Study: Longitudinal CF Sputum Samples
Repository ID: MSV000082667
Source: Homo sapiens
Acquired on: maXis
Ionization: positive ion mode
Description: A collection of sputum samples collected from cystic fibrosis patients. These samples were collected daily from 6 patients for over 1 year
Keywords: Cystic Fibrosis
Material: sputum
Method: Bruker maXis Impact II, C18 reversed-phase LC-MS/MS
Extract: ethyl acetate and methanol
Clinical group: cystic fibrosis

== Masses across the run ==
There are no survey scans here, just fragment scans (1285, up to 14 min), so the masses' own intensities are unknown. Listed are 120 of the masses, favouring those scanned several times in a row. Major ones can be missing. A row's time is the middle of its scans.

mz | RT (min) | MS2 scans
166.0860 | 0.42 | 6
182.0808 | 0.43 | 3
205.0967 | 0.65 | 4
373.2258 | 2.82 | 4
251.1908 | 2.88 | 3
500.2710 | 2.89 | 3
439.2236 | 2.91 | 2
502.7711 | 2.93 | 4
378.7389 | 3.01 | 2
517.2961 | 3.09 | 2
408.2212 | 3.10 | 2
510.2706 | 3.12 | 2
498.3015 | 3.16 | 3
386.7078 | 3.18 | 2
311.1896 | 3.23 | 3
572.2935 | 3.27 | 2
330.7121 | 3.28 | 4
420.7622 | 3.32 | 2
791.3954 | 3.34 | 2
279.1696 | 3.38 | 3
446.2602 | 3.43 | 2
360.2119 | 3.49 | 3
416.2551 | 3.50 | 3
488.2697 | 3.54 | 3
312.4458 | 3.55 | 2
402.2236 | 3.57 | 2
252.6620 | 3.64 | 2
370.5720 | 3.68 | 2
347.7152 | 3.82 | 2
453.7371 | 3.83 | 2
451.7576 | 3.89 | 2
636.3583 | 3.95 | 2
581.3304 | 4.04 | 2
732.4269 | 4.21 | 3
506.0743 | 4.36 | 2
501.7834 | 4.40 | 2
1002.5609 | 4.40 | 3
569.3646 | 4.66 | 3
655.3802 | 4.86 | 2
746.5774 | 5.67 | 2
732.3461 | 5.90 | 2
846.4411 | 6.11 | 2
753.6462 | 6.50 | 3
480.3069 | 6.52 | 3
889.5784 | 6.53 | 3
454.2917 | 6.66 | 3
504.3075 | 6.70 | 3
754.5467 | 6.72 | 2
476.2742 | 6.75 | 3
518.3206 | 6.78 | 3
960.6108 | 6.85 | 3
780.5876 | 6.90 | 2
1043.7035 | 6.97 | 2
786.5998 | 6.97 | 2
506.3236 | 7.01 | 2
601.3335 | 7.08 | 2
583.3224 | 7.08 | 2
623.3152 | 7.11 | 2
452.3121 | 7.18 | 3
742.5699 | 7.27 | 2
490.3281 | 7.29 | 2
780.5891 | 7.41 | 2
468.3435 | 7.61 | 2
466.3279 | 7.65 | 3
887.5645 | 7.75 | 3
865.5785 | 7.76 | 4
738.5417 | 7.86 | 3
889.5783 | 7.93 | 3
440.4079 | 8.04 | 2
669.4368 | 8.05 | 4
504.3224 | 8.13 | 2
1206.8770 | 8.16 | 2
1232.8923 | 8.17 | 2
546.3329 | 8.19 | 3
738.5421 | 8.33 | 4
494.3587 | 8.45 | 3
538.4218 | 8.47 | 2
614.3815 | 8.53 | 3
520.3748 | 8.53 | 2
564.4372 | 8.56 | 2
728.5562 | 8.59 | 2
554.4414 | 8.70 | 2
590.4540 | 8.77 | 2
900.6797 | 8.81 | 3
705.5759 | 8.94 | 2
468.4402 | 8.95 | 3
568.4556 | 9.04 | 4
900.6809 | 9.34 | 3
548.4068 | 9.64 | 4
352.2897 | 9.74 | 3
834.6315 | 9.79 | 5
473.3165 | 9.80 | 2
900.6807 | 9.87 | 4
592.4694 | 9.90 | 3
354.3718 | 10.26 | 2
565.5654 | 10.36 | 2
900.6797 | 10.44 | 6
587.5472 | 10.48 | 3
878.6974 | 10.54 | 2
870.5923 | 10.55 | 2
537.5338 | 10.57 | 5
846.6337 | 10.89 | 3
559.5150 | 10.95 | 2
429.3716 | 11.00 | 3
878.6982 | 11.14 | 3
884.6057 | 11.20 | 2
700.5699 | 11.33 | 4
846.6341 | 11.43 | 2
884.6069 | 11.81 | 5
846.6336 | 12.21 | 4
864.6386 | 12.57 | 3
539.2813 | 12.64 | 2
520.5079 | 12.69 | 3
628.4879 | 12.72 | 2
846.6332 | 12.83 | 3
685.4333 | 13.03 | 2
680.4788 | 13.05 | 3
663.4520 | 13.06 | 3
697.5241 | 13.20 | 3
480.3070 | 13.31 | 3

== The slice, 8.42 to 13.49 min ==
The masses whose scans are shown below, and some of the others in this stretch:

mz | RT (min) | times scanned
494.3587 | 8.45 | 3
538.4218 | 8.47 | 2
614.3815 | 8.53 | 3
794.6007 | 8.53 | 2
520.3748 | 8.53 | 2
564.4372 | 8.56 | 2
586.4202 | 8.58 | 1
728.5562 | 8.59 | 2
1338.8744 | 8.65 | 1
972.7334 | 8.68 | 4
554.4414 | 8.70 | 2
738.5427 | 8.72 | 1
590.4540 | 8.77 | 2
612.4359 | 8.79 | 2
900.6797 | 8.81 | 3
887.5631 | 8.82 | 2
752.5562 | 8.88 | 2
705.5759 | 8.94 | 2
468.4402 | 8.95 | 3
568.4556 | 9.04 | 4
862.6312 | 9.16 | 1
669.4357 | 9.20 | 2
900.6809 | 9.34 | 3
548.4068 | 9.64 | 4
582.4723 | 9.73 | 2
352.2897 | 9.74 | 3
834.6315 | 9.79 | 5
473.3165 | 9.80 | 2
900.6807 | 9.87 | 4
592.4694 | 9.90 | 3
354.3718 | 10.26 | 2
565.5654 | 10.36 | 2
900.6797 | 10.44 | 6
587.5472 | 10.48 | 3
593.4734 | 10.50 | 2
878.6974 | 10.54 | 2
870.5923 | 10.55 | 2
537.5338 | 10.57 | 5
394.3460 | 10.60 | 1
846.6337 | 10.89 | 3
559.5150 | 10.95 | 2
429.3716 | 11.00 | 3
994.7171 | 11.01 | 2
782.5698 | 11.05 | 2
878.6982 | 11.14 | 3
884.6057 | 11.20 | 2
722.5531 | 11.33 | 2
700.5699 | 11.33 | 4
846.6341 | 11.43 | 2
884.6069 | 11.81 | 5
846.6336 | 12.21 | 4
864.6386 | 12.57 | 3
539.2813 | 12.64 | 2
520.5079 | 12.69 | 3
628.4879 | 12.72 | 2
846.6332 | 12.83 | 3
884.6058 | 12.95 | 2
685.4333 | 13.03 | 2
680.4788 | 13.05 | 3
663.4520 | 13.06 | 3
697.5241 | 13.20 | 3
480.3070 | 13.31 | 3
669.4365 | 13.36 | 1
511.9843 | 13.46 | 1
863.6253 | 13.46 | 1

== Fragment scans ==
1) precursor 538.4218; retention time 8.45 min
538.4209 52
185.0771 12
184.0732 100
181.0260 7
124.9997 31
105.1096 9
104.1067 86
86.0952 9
Tentatively the lipid LPC O-20:0 (C28H60NO6P, [M+H]+).
Assigned peaks:
  86.0952 C5H12N+
  104.1067 C5H14NO+
  124.9997 C2H6O4P+
  181.0260 C5H10O5P+
  184.0732 C5H15NO4P+
  538.4209 C28H61NO6P+ (precursor)

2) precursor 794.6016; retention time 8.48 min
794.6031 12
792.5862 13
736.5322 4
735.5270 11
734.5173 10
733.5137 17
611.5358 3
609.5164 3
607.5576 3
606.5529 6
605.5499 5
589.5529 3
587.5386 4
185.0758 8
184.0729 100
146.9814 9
Tentative composition C46H85NO7P+.
Assigned peaks:
  184.0729 C5H15NO4P+
  587.5386 C39H71O3+
  605.5499 C39H73O4+
  735.5270 C43H76O7P+
  794.6031 C46H85NO7P+ (precursor)

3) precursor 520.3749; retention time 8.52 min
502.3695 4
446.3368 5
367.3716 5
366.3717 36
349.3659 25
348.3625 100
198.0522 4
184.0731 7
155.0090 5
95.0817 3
Likely the lipid LPE O-22:2 (C27H54NO6P, [M+H]+).
Assigned peaks:
  155.0090 C3H8O5P+
  184.0731 C5H15NO4P+
  348.3625 C24H46N+
  366.3717 C24H48NO+
  446.3368 C24H49NO4P+

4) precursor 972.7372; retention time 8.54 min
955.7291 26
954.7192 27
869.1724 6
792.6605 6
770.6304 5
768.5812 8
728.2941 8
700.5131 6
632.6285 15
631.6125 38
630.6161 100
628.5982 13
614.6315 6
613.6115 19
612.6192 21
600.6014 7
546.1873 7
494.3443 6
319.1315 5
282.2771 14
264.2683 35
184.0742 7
Likely formula C54H101NO13 ([M+H]+, ion C54H102NO13+). Likely class: Sphingolipids. A better scan would help confirm this.
Assigned peaks:
  264.2683 C18H34N+
  282.2771 C18H36NO+
  319.1315 C21H19O3+
  612.6192 C43H80O+•
  613.6115 C39H81O4+
  630.6161 C42H80NO2+
  768.5812 C40H82NO12+
  954.7192 C54H100NO12+
  955.7291 C54H101NO12+•

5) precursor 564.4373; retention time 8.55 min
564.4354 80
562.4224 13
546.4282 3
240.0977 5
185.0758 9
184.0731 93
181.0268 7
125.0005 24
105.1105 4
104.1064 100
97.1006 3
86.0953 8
Tentatively the lipid LPC O-22:1 (C30H62NO6P, [M+H]+).
Assigned peaks:
  86.0953 C5H12N+
  104.1064 C5H14NO+
  125.0005 C2H6O4P+
  184.0731 C5H15NO4P+
  240.0977 C8H19NO5P+
  564.4354 C30H63NO6P+ (precursor)

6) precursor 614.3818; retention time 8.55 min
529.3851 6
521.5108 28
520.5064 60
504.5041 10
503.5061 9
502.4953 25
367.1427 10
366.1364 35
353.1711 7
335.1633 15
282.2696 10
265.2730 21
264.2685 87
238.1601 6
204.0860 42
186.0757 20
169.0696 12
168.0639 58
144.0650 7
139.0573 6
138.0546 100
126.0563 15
Fragments with one fitting formula: 144.0650 C6H10NO3+, 138.0546 C7H8NO2+. No formula scored well. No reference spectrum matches.

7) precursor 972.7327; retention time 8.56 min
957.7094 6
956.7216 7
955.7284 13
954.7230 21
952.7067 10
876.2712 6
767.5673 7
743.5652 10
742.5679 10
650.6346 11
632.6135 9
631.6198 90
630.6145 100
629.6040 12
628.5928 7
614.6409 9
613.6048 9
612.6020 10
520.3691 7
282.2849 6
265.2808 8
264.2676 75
Likely the lipid Hex2Cer 42:2;O2 (C54H101NO13, [M+H]+).
Assigned peaks:
  264.2676 C18H34N+
  629.6040 C39H81O5+
  630.6145 C42H80NO2+
  650.6346 C46H82O+•
  742.5679 C38H80NO12+
  743.5652 C42H79O10+
  767.5673 C44H79O10+
  954.7230 C54H100NO12+
  955.7284 C54H101NO12+•

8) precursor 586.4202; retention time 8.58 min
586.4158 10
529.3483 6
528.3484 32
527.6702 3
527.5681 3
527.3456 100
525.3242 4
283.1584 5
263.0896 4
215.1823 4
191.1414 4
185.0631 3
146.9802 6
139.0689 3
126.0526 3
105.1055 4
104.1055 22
Comes out with scan 5, and together they fit one molecule, C30H62NO6P, as [M+H]+ there and [M+Na]+ here. Likely the lipid LPC O-22:1 (C30H62NO6P, [M+Na]+).
Assigned peaks:
  527.3456 C27H53NaO6P+
  586.4158 C30H62NNaO6P+ (precursor)

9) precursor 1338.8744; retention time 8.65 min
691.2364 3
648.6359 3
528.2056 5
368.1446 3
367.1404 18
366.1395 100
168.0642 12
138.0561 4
Tentative composition C68H125N2O23+. The selected precursor is its M+1 isotope peak.

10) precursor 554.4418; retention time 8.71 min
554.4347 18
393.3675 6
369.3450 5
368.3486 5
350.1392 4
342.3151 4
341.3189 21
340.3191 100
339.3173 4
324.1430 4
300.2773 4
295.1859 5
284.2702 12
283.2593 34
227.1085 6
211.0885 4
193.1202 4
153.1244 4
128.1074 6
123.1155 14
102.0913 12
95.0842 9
Composition C32H60NO6+; not identified further. Likely class: Fatty Acyls. A better scan would help confirm this.
Assigned peaks:
  102.0913 C5H12NO+
  123.1155 C9H15+
  128.1074 C7H14NO+
  340.3191 C21H42NO2+
  554.4347 C32H60NO6+ (precursor)

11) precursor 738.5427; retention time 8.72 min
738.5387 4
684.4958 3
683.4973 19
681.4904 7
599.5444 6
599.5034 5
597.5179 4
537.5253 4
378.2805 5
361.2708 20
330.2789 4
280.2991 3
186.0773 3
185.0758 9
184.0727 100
Likely formula C42H76NO7P ([M+H]+, ion C42H77NO7P+).
Assigned peaks:
  184.0727 C5H15NO4P+
  599.5034 C39H67O4+
  683.4973 C39H72O7P+
  738.5387 C42H77NO7P+ (precursor)

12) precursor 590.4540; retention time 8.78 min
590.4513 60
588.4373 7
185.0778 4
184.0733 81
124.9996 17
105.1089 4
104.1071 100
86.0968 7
Tentatively the lipid LPC O-24:2 (C32H64NO6P, [M+H]+).
Assigned peaks:
  86.0968 C5H12N+
  104.1071 C5H14NO+
  124.9996 C2H6O4P+
  184.0733 C5H15NO4P+
  590.4513 C32H65NO6P+ (precursor)

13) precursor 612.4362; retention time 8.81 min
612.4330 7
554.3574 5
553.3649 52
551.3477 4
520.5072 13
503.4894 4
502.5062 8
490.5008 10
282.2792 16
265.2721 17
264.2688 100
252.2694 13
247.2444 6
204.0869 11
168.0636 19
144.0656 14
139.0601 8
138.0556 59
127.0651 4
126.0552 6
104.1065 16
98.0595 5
Elutes with scan 12, and the two masses fit one molecule, C32H64NO6P, as [M+H]+ there and [M+Na]+ here. Tentatively the lipid LPC O-24:2 (C32H64NO6P, [M+Na]+). This ion alone may not settle the call.
Assigned peaks:
  98.0595 C5H8NO+
  104.1065 C5H14NO+
  126.0552 C6H8NO2+
  144.0656 C6H10NO3+
  168.0636 C6H11NNaO3+
  264.2688 C18H34N+
  282.2792 C18H36NO+
  554.3574 C28H54NNaO6P+
  612.4330 C32H64NNaO6P+ (precursor)

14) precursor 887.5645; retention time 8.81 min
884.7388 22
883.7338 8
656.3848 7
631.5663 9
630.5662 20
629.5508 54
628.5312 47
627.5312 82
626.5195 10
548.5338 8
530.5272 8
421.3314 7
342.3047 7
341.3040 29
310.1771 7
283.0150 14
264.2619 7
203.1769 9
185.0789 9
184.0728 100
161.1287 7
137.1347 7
No formula scored well. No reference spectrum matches.

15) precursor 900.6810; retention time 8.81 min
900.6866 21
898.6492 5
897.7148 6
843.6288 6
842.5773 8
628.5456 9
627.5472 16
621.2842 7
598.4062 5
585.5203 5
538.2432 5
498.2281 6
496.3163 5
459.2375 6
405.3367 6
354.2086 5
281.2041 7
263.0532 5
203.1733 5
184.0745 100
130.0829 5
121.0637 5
Likely the lipid PC O-46:8 (C54H94NO7P, [M+H]+).
Assigned peaks:
  121.0637 C8H9O+
  405.3367 C26H45O3+
  496.3163 C27H47NO5P+
  585.5203 C39H69O3+
  628.5456 C44H70NO+
  900.6866 C54H95NO7P+ (precursor)

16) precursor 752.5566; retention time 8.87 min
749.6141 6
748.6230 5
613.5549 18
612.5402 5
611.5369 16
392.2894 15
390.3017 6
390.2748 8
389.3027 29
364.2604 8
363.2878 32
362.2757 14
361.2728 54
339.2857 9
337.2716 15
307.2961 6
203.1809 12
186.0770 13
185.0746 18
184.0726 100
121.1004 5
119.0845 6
Tentative composition C41H80NNaO7P+. Likely class: Glycerophospholipids. This ion alone may not settle the call.
Assigned peaks:
  119.0845 C9H11+
  121.1004 C9H13+
  307.2961 C19H40NaO+
  339.2857 C19H40NaO3+
  361.2728 C23H37O3+
  611.5369 C39H72NaO3+

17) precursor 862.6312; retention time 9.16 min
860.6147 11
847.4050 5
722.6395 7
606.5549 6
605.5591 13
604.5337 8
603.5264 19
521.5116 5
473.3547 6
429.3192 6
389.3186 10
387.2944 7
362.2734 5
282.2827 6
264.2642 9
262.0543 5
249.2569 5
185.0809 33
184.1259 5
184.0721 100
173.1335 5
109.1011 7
Likely the lipid PC 42:6 (C50H88NO8P, [M+H]+).
Assigned peaks:
  109.1011 C8H13+
  184.0721 C5H15NO4P+
  185.0809 C9H13O4+
  249.2569 C18H33+
  605.5591 C36H78O4P+
  606.5549 C35H77NO4P+

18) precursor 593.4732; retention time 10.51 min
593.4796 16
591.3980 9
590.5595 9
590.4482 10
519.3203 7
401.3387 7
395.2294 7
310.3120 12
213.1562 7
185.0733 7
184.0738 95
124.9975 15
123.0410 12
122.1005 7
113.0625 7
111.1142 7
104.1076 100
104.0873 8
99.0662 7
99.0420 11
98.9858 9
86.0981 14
Tentatively the lipid LPC O-24:1 (C32H66NO6P, [M+H]+). The selected precursor is its M+1 isotope peak.

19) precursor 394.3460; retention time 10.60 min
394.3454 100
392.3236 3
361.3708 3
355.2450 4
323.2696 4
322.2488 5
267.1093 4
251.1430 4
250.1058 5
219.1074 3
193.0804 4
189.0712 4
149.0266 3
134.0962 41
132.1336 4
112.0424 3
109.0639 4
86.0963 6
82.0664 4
[M+H]+ of C28H43N, probably DODPA, CC(C)(C)CC(C)(C)c1ccc(Nc2ccc(C(C)(C)CC(C)(C)C)cc2)cc1.
Structure candidates for C28H43N [M+H]+, most likely first:
  DODPA, CC(C)(C)CC(C)(C)c1ccc(Nc2ccc(C(C)(C)CC(C)(C)C)cc2)cc1 (77%)
  something else (23%)
Assigned peaks:
  86.0963 C5H12N+
  134.0962 C9H12N+
  394.3454 C28H44N+ (precursor)

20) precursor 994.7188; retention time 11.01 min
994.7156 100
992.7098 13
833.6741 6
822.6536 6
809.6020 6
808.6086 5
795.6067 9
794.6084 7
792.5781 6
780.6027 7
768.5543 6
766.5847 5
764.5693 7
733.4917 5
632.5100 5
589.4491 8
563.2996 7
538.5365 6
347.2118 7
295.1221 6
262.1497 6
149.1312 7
Tentative composition C54H101NNaO13+. This ion alone may not settle the call.
Assigned peaks:
  149.1312 C11H17+
  563.2996 C25H48NaO12+
  632.5100 C35H70NO8+
  766.5847 C44H80NO9+
  768.5543 C41H79NNaO10+
  808.6086 C43H86NO12+
  809.6020 C46H83NO10+•
  833.6741 C50H91NO8+•

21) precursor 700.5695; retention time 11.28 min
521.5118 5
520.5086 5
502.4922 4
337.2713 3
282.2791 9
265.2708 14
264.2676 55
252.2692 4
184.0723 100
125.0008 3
The fragments point to hexosylceramide: HexCer 18:1;O2/16:0, C40H77NO8, [M+H]+.
Assigned peaks:
  252.2692 C17H34N+
  264.2676 C18H34N+
  282.2791 C18H36NO+
  520.5086 C34H66NO2+

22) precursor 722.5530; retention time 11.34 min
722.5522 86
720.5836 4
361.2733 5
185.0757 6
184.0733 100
Appears at about the same time as scan 21, and the two masses fit one molecule, C40H77NO8, as [M+H]+ there and [M+Na]+ here. From this scan alone: Tentative formulas, best first: C40H77NNaO8+, score 0.17. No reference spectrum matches.

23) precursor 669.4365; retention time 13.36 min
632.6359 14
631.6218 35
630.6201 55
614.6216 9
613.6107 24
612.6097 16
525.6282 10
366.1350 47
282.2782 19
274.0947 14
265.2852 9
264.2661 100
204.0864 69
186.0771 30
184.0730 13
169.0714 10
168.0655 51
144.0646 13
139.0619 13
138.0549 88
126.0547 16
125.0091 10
Fragments with one fitting formula: 168.0655 C8H10NO3+, 144.0646 C6H10NO3+, 138.0549 C7H8NO2+, 126.0547 C6H8NO2+. No formula scored well. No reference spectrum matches.

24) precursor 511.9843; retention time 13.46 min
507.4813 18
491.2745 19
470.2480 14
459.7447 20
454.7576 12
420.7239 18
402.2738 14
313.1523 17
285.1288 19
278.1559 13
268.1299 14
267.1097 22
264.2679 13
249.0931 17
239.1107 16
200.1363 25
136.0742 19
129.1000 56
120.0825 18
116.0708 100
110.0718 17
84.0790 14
Fragments with one fitting formula: 116.0708 C5H10NO2+. No formula scored well. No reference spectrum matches.

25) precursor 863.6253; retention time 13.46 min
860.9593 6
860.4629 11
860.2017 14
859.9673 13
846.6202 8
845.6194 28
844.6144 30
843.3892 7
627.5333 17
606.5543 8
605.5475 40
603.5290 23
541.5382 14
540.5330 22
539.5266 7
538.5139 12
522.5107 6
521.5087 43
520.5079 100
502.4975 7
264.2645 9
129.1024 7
Likely the lipid Hex2Cer 34:1;O2 (C46H87NO13, [M+H]+). The selected precursor is its M+1 isotope peak.

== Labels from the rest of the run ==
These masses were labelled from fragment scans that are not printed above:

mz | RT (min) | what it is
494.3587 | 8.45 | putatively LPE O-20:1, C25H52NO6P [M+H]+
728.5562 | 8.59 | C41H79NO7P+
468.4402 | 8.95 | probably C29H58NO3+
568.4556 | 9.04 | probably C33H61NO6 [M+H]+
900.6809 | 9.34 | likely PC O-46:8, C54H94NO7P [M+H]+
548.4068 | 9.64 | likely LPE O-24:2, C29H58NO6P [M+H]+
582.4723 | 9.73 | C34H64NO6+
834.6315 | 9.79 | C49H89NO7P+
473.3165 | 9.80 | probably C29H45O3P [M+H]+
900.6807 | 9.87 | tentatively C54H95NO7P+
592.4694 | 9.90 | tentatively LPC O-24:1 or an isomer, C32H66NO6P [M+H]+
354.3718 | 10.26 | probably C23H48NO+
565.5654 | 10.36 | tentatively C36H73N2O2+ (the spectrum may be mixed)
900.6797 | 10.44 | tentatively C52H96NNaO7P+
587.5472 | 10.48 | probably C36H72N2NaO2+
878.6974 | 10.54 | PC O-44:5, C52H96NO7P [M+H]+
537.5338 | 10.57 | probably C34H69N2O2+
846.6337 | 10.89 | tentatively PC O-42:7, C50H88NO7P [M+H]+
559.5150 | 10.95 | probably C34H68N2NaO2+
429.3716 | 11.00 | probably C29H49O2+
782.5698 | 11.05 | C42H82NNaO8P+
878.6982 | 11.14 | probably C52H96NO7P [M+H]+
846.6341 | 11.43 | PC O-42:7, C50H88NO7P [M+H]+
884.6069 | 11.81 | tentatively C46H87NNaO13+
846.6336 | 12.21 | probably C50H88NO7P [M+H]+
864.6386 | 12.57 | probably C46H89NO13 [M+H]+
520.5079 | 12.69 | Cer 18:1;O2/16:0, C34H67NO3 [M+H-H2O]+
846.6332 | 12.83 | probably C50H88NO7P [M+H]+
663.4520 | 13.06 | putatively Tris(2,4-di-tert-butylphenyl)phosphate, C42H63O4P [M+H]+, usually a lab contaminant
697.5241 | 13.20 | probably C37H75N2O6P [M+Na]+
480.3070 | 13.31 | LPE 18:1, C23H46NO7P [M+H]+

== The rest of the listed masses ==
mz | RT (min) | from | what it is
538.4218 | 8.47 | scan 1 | tentatively LPC O-20:0, C28H60NO6P [M+H]+
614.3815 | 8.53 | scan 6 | not assigned
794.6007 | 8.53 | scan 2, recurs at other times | tentatively C46H85NO7P+ (perhaps background, or a peak's tail)
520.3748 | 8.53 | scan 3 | likely LPE O-22:2, C27H54NO6P [M+H]+
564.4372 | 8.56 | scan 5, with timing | probably [M+H]+ of the molecule that gives 586.4202 (likely LPC O-22:1)
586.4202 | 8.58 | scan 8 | likely LPC O-22:1, C30H62NO6P [M+Na]+
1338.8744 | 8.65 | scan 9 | perhaps an isotope peak of C68H125N2O23+
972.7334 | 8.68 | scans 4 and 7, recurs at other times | likely Hex2Cer 42:2;O2, C54H101NO13 [M+H]+ (perhaps background, or a peak's tail)
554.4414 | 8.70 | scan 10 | probably C32H60NO6+
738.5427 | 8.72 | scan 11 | probably C42H76NO7P [M+H]+
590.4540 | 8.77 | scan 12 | tentatively LPC O-24:2, C32H64NO6P [M+H]+
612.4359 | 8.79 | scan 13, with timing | probably [M+Na]+ of the molecule that gives 590.4540 (tentatively LPC O-24:2)
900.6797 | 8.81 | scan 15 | likely PC O-46:8, C54H94NO7P [M+H]+
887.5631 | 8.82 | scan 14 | not assigned
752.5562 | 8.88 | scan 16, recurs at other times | tentatively C41H80NNaO7P+ (perhaps background, or a peak's tail)
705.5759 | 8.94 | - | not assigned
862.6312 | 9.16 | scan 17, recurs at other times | likely PC 42:6, C50H88NO8P [M+H]+ (perhaps background, or a peak's tail)
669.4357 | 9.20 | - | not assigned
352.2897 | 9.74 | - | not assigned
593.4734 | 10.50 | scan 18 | perhaps an isotope peak of C32H67NO6P+
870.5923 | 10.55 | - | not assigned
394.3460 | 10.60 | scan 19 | likely DODPA, C28H43N [M+H]+, usually a lab contaminant
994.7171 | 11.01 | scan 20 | tentatively C54H101NNaO13+
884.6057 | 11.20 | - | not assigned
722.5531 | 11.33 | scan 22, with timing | probably [M+Na]+ of the molecule that gives 700.5699 (HexCer 18:1;O2/16:0)
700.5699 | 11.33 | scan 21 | HexCer 18:1;O2/16:0, C40H77NO8 [M+H]+
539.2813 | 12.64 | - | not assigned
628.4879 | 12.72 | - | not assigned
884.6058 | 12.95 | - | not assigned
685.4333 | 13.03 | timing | probably [M+Na]+ of the molecule that gives 663.4520 (putatively Tris(2,4-di-tert-butylphenyl)phosphate), usually a lab contaminant
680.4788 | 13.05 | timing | probably [M+NH4]+ of the molecule that gives 663.4520 (putatively Tris(2,4-di-tert-butylphenyl)phosphate), usually a lab contaminant
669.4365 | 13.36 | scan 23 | not assigned
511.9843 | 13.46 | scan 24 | not assigned
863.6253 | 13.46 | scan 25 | perhaps an isotope peak of C46H88NO13+

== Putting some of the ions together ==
- At 8.58 min, 2 masses probably come from one molecule, likely LPC O-22:1 (C30H62NO6P): 586.4202 [M+Na]+ and 564.4372 [M+H]+.
- At 8.77 min, 2 masses probably come from one molecule, tentatively LPC O-24:2 (C32H64NO6P): 590.4540 [M+H]+ and 612.4359 [M+Na]+.
- At 11.33 min, 2 masses probably come from one molecule, HexCer 18:1;O2/16:0 (C40H77NO8): 700.5699 [M+H]+ and 722.5531 [M+Na]+.
- At 13.06 min, 3 masses probably come from one molecule, putatively Tris(2,4-di-tert-butylphenyl)phosphate (C42H63O4P), usually a lab contaminant: 663.4520 [M+H]+, 685.4333 [M+Na]+ and 680.4788 [M+NH4]+.